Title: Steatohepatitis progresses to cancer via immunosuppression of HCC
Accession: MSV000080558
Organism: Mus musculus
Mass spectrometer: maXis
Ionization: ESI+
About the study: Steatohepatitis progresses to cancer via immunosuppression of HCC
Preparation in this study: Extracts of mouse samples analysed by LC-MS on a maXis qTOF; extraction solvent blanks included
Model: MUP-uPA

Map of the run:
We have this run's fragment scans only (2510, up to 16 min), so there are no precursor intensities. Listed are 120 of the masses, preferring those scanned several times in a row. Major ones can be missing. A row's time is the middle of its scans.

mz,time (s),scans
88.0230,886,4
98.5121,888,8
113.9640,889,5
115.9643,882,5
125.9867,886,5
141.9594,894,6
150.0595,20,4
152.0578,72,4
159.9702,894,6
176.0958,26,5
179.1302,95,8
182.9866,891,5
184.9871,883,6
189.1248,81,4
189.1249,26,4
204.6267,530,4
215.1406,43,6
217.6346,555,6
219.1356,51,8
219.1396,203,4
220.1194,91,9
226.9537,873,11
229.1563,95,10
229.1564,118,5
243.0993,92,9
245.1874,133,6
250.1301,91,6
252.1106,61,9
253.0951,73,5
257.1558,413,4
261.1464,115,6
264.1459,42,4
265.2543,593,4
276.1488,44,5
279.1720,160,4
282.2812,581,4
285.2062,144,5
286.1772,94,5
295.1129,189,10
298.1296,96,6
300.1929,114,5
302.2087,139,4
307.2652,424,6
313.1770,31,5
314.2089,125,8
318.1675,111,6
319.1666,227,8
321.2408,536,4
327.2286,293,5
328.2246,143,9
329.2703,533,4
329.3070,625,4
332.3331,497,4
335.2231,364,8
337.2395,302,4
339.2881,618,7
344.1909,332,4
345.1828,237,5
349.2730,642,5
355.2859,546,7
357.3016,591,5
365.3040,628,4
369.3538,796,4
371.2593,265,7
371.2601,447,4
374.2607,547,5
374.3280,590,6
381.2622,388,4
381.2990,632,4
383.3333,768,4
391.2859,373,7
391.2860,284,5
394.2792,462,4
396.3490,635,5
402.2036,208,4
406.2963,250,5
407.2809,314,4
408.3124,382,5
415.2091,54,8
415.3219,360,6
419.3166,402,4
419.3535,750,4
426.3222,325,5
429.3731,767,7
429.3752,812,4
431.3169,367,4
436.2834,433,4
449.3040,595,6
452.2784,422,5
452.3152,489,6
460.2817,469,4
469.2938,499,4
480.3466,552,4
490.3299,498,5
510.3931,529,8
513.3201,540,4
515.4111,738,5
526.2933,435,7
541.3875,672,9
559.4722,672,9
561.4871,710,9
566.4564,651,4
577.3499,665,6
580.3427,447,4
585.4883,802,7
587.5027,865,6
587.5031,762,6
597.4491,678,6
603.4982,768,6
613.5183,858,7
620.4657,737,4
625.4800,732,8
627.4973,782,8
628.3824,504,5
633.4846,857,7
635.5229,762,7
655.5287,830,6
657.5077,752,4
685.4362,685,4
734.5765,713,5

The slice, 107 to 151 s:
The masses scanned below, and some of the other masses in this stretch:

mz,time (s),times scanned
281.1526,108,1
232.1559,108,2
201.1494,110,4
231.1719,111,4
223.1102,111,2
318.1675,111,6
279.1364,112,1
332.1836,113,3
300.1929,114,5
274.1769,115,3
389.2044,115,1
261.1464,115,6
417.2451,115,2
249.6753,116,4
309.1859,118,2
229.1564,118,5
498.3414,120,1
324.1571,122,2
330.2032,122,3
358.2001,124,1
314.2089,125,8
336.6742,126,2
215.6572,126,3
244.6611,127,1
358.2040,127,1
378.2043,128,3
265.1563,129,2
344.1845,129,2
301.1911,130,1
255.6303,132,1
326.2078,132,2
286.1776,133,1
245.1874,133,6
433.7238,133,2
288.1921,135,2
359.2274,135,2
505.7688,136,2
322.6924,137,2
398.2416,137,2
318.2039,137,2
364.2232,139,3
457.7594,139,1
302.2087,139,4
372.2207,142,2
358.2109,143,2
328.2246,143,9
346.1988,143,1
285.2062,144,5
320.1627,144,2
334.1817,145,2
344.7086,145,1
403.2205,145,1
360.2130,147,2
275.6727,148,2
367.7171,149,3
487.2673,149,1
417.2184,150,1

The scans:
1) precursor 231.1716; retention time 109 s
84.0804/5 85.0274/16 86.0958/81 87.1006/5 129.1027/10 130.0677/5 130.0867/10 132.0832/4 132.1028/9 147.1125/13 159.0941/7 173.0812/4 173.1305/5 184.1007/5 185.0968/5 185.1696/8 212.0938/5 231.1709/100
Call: C11H23N2O3+; most likely C11H22N2O3 as [M+H]+. No structure assigned.
Fragment ions: 231.1709 C11H23N2O3+ (precursor) | 173.1305 C8H17N2O2+ (loss of C3H6O) | 147.1125 C6H15N2O2+ (loss of C5H8O) | 132.1028 C6H14NO2+ (loss of C5H9NO) | 130.0867 C6H12NO2+ (loss of C5H11NO) | 129.1027 C6H13N2O+ (loss of C5H10O2) | 86.0958 C5H12N+ (loss of C6H11NO3) | 85.0274 C4H5O2+ (loss of C7H18N2O) | 84.0804 C5H10N+ (loss of C6H13NO3)
Candidates for C11H22N2O3 [M+H]+, with the chance of each: CCCCNCC(=O)NC(C(=O)O)C(C)C 6% | Leucylvaline, CC(C)CC(N)C(=O)NC(C(=O)O)C(C)C 4% | not listed 90%

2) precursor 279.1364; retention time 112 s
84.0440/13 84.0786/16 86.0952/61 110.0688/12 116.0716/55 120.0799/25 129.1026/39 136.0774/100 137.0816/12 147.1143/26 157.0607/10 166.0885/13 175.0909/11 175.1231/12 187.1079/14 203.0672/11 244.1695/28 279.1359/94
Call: Tentatively tyrosyl-proline, NC(Cc1ccc(O)cc1)C(=O)N1CCCC1C(=O)O or a related isomer (C14H18N2O4, [M+H]+).
Fragment ions: 279.1359 C14H19N2O4+ (precursor) | 187.1079 C8H15N2O3+ (loss of C6H4O) | 175.1231 C11H15N2+ (loss of C3H4O4) | 166.0885 C9H12NO2+ (loss of C5H7NO2) | 157.0607 C6H9N2O3+ (loss of C8H10O) | 147.1143 C6H15N2O2+ (loss of C8H4O2) | 136.0774 C8H10NO+ (loss of C6H9NO3) | 129.1026 C6H13N2O+ (loss of C8H6O3) | 120.0799 C8H10N+ (loss of C6H9NO4) | 116.0716 C5H10NO2+ (loss of C9H9NO2) | 86.0952 C5H12N+ (loss of C9H7NO4) | 84.0440 C4H6NO+ (loss of C10H13NO3)

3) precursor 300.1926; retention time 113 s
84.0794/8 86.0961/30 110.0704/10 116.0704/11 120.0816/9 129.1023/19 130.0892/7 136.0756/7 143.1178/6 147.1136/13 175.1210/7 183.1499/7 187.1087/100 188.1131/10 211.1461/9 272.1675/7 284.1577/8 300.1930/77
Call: C14H26N3O4+; most likely C14H25N3O4 as [M+H]+. No structure assigned.
Fragment ions: 300.1930 C14H26N3O4+ (precursor) | 211.1461 C11H19N2O2+ (loss of C3H7NO2) | 187.1087 C8H15N2O3+ (loss of C6H11NO) | 183.1499 C10H19N2O+ (loss of C4H7NO3) | 147.1136 C6H15N2O2+ (loss of C8H11NO2) | 143.1178 C7H15N2O+ (loss of C7H11NO3) | 136.0756 C8H10NO+ (loss of C6H16N2O3) | 129.1023 C6H13N2O+ (loss of C8H13NO3) | 120.0816 C8H10N+ (loss of C6H16N2O4) | 116.0704 C5H10NO2+ (loss of C9H16N2O2) | 110.0704 C5H8N3+ (loss of C9H18O4) | 86.0961 C5H12N+
Candidates for C14H25N3O4 [M+H]+, with the chance of each: Ile-Pro-Ala, CCC(C)C(N)C(=O)N1CCCC1C(=O)NC(C)C(=O)O 14% | Leu-Pro-Ala, CC(C)CC(N)C(=O)N1CCCC1C(=O)NC(C)C(=O)O 10% | not listed 76%

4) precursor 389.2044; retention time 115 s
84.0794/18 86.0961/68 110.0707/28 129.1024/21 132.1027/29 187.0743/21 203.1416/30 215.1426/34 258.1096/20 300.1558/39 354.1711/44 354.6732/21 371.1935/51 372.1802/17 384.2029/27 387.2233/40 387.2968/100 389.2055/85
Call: C16H29N4O7+; most likely C16H28N4O7 as [M+H]+. No structure assigned.
Fragment ions: 389.2055 C16H29N4O7+ (precursor) | 372.1802 C16H26N3O7+ (loss of NH3) | 371.1935 C16H27N4O6+ (loss of H2O) | 300.1558 C13H22N3O5+ (loss of C3H7NO2) | 258.1096 C10H16N3O5+ (loss of C6H13NO2) | 203.1416 C9H19N2O3+ (loss of C7H10N2O4) | 132.1027 C6H14NO2+ | 129.1024 C6H13N2O+ | 110.0707 C5H8N3+ | 86.0961 C5H12N+

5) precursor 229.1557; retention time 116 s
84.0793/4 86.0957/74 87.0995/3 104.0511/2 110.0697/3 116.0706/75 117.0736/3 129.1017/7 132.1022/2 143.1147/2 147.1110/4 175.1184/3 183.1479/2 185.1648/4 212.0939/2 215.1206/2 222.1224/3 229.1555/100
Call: C11H21N2O3+; most likely C11H20N2O3 as [M+H]+. No structure assigned. Likely class: Carboxylic acids and derivatives.
Fragment ions: 229.1555 C11H21N2O3+ (precursor) | 185.1648 C10H21N2O+ (loss of CO2) | 129.1017 C6H13N2O+ (loss of C5H8O2) | 116.0706 C5H10NO2+ (loss of C6H11NO) | 86.0957 C5H12N+ (loss of C6H9NO3)
Candidates for C11H20N2O3 [M+H]+, with the chance of each: H-Ile-Pro-OH, CCC(C)C(N)C(=O)N1CCCC1C(=O)O 18% | Leucylproline, CC(C)CC(N)C(=O)N1CCCC1C(=O)O 14% | not listed 68%

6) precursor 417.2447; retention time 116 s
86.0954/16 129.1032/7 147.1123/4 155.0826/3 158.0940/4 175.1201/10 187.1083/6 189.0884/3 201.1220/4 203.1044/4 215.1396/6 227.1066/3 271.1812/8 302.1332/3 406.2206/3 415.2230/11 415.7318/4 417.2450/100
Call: C17H33N6O6+; most likely C17H32N6O6 as [M+H]+. No structure assigned.
Fragment ions: 417.2450 C17H33N6O6+ (precursor) | 302.1332 C12H20N3O6+ (loss of C5H13N3) | 215.1396 C10H19N2O3+ | 187.1083 C8H15N2O3+ | 175.1201 C6H15N4O2+ | 158.0940 C6H12N3O2+ | 155.0826 C7H11N2O2+ | 147.1123 C6H15N2O2+ | 129.1032 C6H13N2O+ | 86.0954 C5H12N+
Candidates for C17H32N6O6 [M+H]+, with the chance of each: glutamylleucylarginine, CC(C)CC(NC(=O)C(N)CCC(=O)O)C(=O)NC(CCCN=C(N)N)C(=O)O 8% | CC(C)CC(NC(=O)CCC(N)C(=O)O)C(=O)NC(CCCN=C(N)N)C(=O)O 4% | CC(=O)OCC(N)C(=O)NC(CC(C)C)C(=O)NC(CCCN=C(N)N)C(=O)O (in silico) 3% | not listed 85%

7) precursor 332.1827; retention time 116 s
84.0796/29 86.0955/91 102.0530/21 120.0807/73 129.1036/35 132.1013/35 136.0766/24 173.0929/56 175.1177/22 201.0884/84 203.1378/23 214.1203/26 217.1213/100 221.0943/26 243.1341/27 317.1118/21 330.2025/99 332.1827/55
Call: C14H26N3O6+; most likely C14H25N3O6 as [M+H]+. No structure assigned.
Fragment ions: 332.1827 C14H26N3O6+ (precursor) | 243.1341 C11H19N2O4+ (loss of C3H7NO2) | 221.0943 C11H13N2O3+ | 214.1203 C9H16N3O3+ (loss of C5H10O3) | 203.1378 C9H19N2O3+ (loss of C5H7NO3) | 201.0884 C8H13N2O4+ (loss of C6H13NO2) | 173.0929 C7H13N2O3+ (loss of C7H13NO3) | 136.0766 C8H10NO+ (loss of C6H16N2O5) | 132.1013 C6H14NO2+ | 129.1036 C6H13N2O+ | 120.0807 C8H10N+ | 86.0955 C5H12N+ | 84.0796 C5H10N+
Candidates for C14H25N3O6 [M+H]+, with the chance of each: Glu-Ala-Leu, CC(C)CC(NC(=O)C(C)NC(=O)C(N)CCC(=O)O)C(=O)O 7% | Glu-Ala-Ile, CCC(C)C(NC(=O)C(C)NC(=O)C(N)CCC(=O)O)C(=O)O 4% | not listed 89%

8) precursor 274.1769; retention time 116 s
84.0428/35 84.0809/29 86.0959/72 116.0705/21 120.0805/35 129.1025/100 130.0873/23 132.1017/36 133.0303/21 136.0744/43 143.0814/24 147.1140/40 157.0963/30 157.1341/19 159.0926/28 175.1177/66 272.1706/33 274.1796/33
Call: C12H24N3O4+; most likely C12H23N3O4 as [M+H]+. No structure assigned.
Fragment ions: 274.1796 C12H24N3O4+ (precursor) | 159.0926 C10H11N2+ | 157.1341 C8H17N2O+ (loss of C4H7NO3) | 157.0963 C7H13N2O2+ (loss of C5H11NO2) | 147.1140 C6H15N2O2+ (loss of C6H9NO2) | 143.0814 C6H11N2O2+ (loss of C6H13NO2) | 133.0303 C8H5O2+ | 132.1017 C6H14NO2+ (loss of C6H10N2O2) | 130.0873 C6H12NO2+ (loss of C6H12N2O2) | 129.1025 C6H13N2O+ (loss of C6H11NO3) | 120.0805 C8H10N+ | 116.0705 C5H10NO2+ (loss of C7H14N2O2) | 86.0959 C5H12N+ (loss of C7H12N2O4) | 84.0809 C5H10N+ (loss of C7H14N2O4)

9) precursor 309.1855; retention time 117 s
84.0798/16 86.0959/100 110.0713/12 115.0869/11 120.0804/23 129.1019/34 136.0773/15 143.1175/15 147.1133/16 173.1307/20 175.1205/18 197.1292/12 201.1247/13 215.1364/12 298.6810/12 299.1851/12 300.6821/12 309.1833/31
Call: Low-mass fragments fit 115.0869 C5H11N2O+, 86.0959 C5H12N+, 84.0798 C5H10N+. Commonly read as 86.0959 (leucine or isoleucine immonium), 84.0798 (lysine or pipecolate immonium), though other structures fit. Tentative formulas, best first: C13H29N2O4S+, score 0.18. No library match.

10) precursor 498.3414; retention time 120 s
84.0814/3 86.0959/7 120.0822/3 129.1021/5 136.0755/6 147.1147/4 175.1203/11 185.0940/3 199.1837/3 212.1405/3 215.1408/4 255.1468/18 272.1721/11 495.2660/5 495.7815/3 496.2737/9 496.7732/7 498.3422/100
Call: Low-mass fragments fit 86.0959 C5H12N+, 84.0814 C5H10N+. Commonly read as 86.0959 (leucine or isoleucine immonium), 84.0814 (lysine or pipecolate immonium), though other structures fit. No formula scored well. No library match.

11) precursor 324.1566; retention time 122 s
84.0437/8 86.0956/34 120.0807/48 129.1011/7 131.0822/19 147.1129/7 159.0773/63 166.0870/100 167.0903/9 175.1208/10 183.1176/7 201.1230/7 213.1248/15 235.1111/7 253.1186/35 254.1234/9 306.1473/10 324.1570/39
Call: [M+H]+ of C15H21N3O5; probably Ala-Ser-Phe, CC(N)C(=O)NC(CO)C(=O)NC(Cc1ccccc1)C(=O)O or a near isomer.
Fragment ions: 324.1570 C15H22N3O5+ (precursor) | 306.1473 C15H20N3O4+ (loss of H2O) | 253.1186 C12H17N2O4+ (loss of C3H5NO) | 213.1248 C10H17N2O3+ (loss of C5H5NO2) | 201.1230 C9H17N2O3+ (loss of C6H5NO2) | 183.1176 C14H15+ (loss of CH7N3O5) | 166.0870 C9H12NO2+ (loss of C6H10N2O3) | 159.0773 C6H11N2O3+ (loss of C9H11NO2) | 147.1129 C6H15N2O2+ (loss of C9H7NO3) | 131.0822 C5H11N2O2+ (loss of C10H11NO3) | 129.1011 C6H13N2O+ (loss of C9H9NO4) | 120.0807 C8H10N+ | 86.0956 C5H12N+ | 84.0437 C4H6NO+

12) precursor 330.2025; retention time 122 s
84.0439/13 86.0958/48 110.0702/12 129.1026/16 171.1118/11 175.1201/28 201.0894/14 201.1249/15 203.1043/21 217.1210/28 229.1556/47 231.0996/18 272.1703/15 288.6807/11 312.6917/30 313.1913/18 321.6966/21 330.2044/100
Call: Tentative composition C15H28N3O5+.
Fragment ions: 330.2044 C15H28N3O5+ (precursor) | 231.0996 C9H15N2O5+ (loss of C6H13N) | 229.1556 C11H21N2O3+ (loss of C4H7NO2) | 203.1043 C8H15N2O4+ (loss of C7H13NO) | 201.1249 C9H17N2O3+ (loss of C6H11NO2) | 201.0894 C8H13N2O4+ (loss of C7H15NO) | 171.1118 C8H15N2O2+ (loss of C7H13NO3) | 129.1026 C6H13N2O+ | 110.0702 C5H8N3+ | 86.0958 C5H12N+ | 84.0439 C4H6NO+

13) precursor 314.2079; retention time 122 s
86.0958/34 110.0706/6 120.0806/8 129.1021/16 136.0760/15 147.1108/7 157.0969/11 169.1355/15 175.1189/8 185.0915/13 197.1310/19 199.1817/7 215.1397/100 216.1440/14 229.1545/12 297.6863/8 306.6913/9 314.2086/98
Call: C15H28N3O4+; most likely C15H27N3O4 as [M+H]+. No structure assigned.
Fragment ions: 314.2086 C15H28N3O4+ (precursor) | 229.1545 C11H21N2O3+ (loss of C4H7NO) | 215.1397 C10H19N2O3+ (loss of C5H9NO) | 199.1817 C11H23N2O+ (loss of C4H5NO3) | 197.1310 C10H17N2O2+ (loss of C5H11NO2) | 185.0915 C8H13N2O3+ (loss of C7H15NO) | 169.1355 C9H17N2O+ (loss of C6H11NO3) | 157.0969 C7H13N2O2+ (loss of C8H15NO2) | 136.0760 C8H10NO+ (loss of C7H18N2O3) | 129.1021 C6H13N2O+ (loss of C9H15NO3) | 120.0806 C8H10N+ (loss of C7H18N2O4) | 110.0706 C5H8N3+ | 86.0958 C5H12N+
Candidates for C15H27N3O4 [M+H]+, with the chance of each: Val-Pro-Val, CC(C)C(N)C(=O)N1CCCC1C(=O)NC(C(=O)O)C(C)C 10% | not listed 90%

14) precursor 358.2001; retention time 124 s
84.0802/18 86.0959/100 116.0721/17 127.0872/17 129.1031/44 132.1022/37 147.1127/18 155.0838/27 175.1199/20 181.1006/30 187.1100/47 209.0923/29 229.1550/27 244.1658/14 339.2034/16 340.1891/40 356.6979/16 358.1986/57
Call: Tentative composition C16H28N3O6+. This scan alone may not settle the call.
Fragment ions: 358.1986 C16H28N3O6+ (precursor) | 340.1891 C16H26N3O5+ (loss of H2O) | 244.1658 C11H22N3O3+ (loss of C5H6O3) | 229.1550 C11H21N2O3+ (loss of C5H7NO3) | 209.0923 C10H13N2O3+ (loss of C6H15NO3) | 187.1100 C8H15N2O3+ (loss of C8H13NO3) | 181.1006 C14H13+ | 155.0838 C7H11N2O2+ | 147.1127 C6H15N2O2+ | 132.1022 C6H14NO2+ | 129.1031 C6H13N2O+ | 127.0872 C6H11N2O+ | 116.0721 C5H10NO2+ | 86.0959 C5H12N+ | 84.0802 C5H10N+

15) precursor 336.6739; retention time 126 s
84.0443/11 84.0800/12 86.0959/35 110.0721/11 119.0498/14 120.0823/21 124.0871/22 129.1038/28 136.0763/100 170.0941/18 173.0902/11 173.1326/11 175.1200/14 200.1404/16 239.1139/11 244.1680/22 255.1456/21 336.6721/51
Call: Low-mass fragments fit 86.0959 C5H12N+, 84.0800 C5H10N+. Commonly read as 86.0959 (leucine or isoleucine immonium), though other structures fit. No formula scored well. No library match.

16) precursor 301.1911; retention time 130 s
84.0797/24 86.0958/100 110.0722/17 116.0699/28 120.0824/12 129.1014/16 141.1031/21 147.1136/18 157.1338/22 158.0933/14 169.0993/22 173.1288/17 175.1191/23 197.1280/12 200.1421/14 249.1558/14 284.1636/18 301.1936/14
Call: Tentative composition C18H25N2O2+.
Fragment ions: 301.1936 C18H25N2O2+ (precursor) | 284.1636 C18H22NO2+ (loss of NH3) | 200.1421 C14H18N+ (loss of C4H7NO2) | 197.1280 C10H17N2O2+ (loss of C8H8) | 173.1288 C8H17N2O2+ (loss of C10H8) | 169.0993 C8H13N2O2+ (loss of C10H12) | 157.1338 C8H17N2O+ (loss of C10H8O) | 147.1136 C6H15N2O2+ (loss of C12H10) | 141.1031 C7H13N2O+ (loss of C11H12O) | 129.1014 C6H13N2O+ (loss of C12H12O) | 120.0824 C8H10N+ (loss of C10H15NO2) | 116.0699 C5H10NO2+ (loss of C13H15N) | 86.0958 C5H12N+ | 84.0797 C5H10N+

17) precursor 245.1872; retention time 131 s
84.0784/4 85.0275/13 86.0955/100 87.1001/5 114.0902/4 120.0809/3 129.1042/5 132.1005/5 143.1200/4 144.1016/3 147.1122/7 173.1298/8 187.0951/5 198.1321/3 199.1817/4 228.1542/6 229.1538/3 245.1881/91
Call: [M+H]+ of C12H24N2O3. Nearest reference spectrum Leucylleucine, CC(C)CC(N)C(=O)NC(CC(C)C)C(=O)O; the fit is partial, so an isomer is as likely. Could also be H-Leu-Ile-OH (CCC(C)C(NC(=O)C(N)CC(C)C)C(=O)O).
Fragment ions: 245.1881 C12H25N2O3+ (precursor) | 199.1817 C11H23N2O+ (loss of CH2O2) | 147.1122 C6H15N2O2+ (loss of C6H10O) | 120.0809 C8H10N+ | 114.0902 C6H12NO+ (loss of C6H13NO2) | 86.0955 C5H12N+ (loss of C7H13NO3)

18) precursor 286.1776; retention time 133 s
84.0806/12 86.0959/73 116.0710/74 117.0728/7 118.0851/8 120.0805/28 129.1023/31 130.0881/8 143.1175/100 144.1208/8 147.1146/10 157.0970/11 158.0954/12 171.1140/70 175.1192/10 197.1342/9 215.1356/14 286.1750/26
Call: C13H24N3O4+; most likely C13H23N3O4 as [M+H]+. No structure assigned.
Fragment ions: 286.1750 C13H24N3O4+ (precursor) | 171.1140 C8H15N2O2+ (loss of C5H9NO2) | 157.0970 C7H13N2O2+ (loss of C6H11NO2) | 147.1146 C6H15N2O2+ (loss of C7H9NO2) | 143.1175 C7H15N2O+ (loss of C6H9NO3) | 130.0881 C6H12NO2+ (loss of C7H12N2O2) | 129.1023 C6H13N2O+ (loss of C7H11NO3) | 120.0805 C8H10N+ (loss of C5H14N2O4) | 118.0851 C5H12NO2+ (loss of C8H12N2O2) | 116.0710 C5H10NO2+ (loss of C8H14N2O2) | 86.0959 C5H12N+ | 84.0806 C5H10N+
Candidates for C13H23N3O4 [M+H]+, with the chance of each: Gly-Ile-Pro, CCC(C)C(NC(=O)CN)C(=O)N1CCCC1C(=O)O 50% | Gly-Leu-Pro, CC(C)CC(NC(=O)CN)C(=O)N1CCCC1C(=O)O 7% | not listed 43%

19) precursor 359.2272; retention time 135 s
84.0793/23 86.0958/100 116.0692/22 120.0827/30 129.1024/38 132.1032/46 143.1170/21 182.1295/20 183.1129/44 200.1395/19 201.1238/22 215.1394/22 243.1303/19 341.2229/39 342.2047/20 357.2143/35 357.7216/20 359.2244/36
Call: C16H31N4O5+; most likely C16H30N4O5 as [M+H]+. No structure assigned.
Fragment ions: 342.2047 C16H28N3O5+ (loss of NH3) | 341.2229 C16H29N4O4+ (loss of H2O) | 215.1394 C10H19N2O3+ (loss of C6H12N2O2) | 201.1238 C9H17N2O3+ (loss of C7H14N2O2) | 200.1395 C9H18N3O2+ (loss of C7H13NO3) | 183.1129 C9H15N2O2+ (loss of C7H16N2O3) | 182.1295 C9H16N3O+ (loss of C7H15NO4) | 143.1170 C7H15N2O+ | 132.1032 C6H14NO2+ | 129.1024 C6H13N2O+ | 120.0827 C8H10N+ | 86.0958 C5H12N+

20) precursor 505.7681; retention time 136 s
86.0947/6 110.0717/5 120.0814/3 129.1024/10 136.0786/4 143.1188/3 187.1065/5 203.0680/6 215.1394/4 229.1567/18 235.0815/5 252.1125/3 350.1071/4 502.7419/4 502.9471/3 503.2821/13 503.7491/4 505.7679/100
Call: Low-mass fragments fit 120.0814 C8H10N+. Commonly read as 120.0814 (phenylalanine immonium), though other structures fit. No formula scored well. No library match.

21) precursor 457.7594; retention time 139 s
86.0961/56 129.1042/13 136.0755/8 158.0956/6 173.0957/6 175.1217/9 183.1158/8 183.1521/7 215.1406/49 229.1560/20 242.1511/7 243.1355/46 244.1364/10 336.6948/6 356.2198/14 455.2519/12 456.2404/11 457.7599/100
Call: Low-mass fragments fit 129.1042 C6H13N2O+, 86.0961 C5H12N+. Commonly read as 86.0961 (leucine or isoleucine immonium), though other structures fit. No formula scored well. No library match.

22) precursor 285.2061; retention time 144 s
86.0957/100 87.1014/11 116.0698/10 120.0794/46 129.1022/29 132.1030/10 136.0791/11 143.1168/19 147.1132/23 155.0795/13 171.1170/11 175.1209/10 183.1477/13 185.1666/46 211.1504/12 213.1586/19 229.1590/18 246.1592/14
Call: Low-mass fragments fit 86.0957 C5H12N+. Commonly read as 86.0957 (leucine or isoleucine immonium), though other structures fit. No formula scored well. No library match.

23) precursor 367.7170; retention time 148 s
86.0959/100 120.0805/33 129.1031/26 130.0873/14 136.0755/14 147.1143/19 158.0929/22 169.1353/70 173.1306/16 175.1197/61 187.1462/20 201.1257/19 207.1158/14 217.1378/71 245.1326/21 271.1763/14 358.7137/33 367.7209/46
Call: Low-mass fragments fit 86.0959 C5H12N+. Commonly read as 86.0959 (leucine or isoleucine immonium), though other structures fit. No formula scored well. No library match.

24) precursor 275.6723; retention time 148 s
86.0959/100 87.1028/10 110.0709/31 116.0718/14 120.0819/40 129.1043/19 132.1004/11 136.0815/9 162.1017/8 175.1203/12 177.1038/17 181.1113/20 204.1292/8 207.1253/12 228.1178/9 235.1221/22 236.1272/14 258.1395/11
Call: No formula scored well. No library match.

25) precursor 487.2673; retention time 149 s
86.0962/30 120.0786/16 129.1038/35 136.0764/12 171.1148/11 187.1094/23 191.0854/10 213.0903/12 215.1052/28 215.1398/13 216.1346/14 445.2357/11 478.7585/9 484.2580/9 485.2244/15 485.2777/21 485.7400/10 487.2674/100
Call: Low-mass fragments fit 86.0962 C5H12N+. Commonly read as 86.0962 (leucine or isoleucine immonium), though other structures fit. No formula scored well. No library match.

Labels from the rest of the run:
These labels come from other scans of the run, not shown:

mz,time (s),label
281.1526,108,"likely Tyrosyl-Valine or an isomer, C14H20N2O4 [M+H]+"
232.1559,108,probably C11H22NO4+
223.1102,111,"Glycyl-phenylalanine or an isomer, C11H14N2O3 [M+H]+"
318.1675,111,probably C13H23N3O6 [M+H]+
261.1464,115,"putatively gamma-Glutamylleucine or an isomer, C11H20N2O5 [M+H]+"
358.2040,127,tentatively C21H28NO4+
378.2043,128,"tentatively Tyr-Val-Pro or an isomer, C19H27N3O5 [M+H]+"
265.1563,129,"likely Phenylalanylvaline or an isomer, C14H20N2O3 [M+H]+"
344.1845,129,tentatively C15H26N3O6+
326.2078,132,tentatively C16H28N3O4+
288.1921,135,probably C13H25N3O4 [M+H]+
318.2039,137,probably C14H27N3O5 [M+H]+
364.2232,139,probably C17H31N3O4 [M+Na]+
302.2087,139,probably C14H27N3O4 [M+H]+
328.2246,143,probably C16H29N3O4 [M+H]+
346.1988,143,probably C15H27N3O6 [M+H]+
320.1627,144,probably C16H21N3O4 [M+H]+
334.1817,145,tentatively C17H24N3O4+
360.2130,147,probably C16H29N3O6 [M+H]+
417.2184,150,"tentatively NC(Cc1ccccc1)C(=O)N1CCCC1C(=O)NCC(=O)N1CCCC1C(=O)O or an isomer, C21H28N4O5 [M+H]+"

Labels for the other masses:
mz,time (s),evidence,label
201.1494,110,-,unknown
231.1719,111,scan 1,probably C11H22N2O3 [M+H]+
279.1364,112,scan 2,"tentatively tyrosyl-proline or an isomer, C14H18N2O4 [M+H]+"
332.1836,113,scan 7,probably C14H25N3O6 [M+H]+
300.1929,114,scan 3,probably C14H25N3O4 [M+H]+
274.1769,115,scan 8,probably C12H23N3O4 [M+H]+
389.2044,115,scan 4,probably C16H28N4O7 [M+H]+
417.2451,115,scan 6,probably C17H32N6O6 [M+H]+
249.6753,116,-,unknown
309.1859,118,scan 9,unknown
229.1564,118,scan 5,probably C11H20N2O3 [M+H]+
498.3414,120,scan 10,unknown
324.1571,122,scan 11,"likely Ala-Ser-Phe or an isomer, C15H21N3O5 [M+H]+"
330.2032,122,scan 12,tentatively C15H28N3O5+
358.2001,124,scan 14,tentatively C16H28N3O6+
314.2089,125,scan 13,probably C15H27N3O4 [M+H]+
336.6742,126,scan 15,unknown
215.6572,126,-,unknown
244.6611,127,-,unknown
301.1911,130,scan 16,tentatively C18H25N2O2+
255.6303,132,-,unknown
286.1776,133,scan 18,probably C13H23N3O4 [M+H]+
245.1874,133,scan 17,"tentatively Leucylleucine or an isomer, C12H24N2O3 [M+H]+"
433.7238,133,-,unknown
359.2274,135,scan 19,probably C16H30N4O5 [M+H]+
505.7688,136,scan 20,unknown
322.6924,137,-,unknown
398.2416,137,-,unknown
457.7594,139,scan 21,unknown
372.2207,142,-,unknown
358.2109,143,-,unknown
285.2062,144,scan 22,unknown
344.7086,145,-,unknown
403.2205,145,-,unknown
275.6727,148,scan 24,unknown
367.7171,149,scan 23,unknown
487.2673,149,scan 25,unknown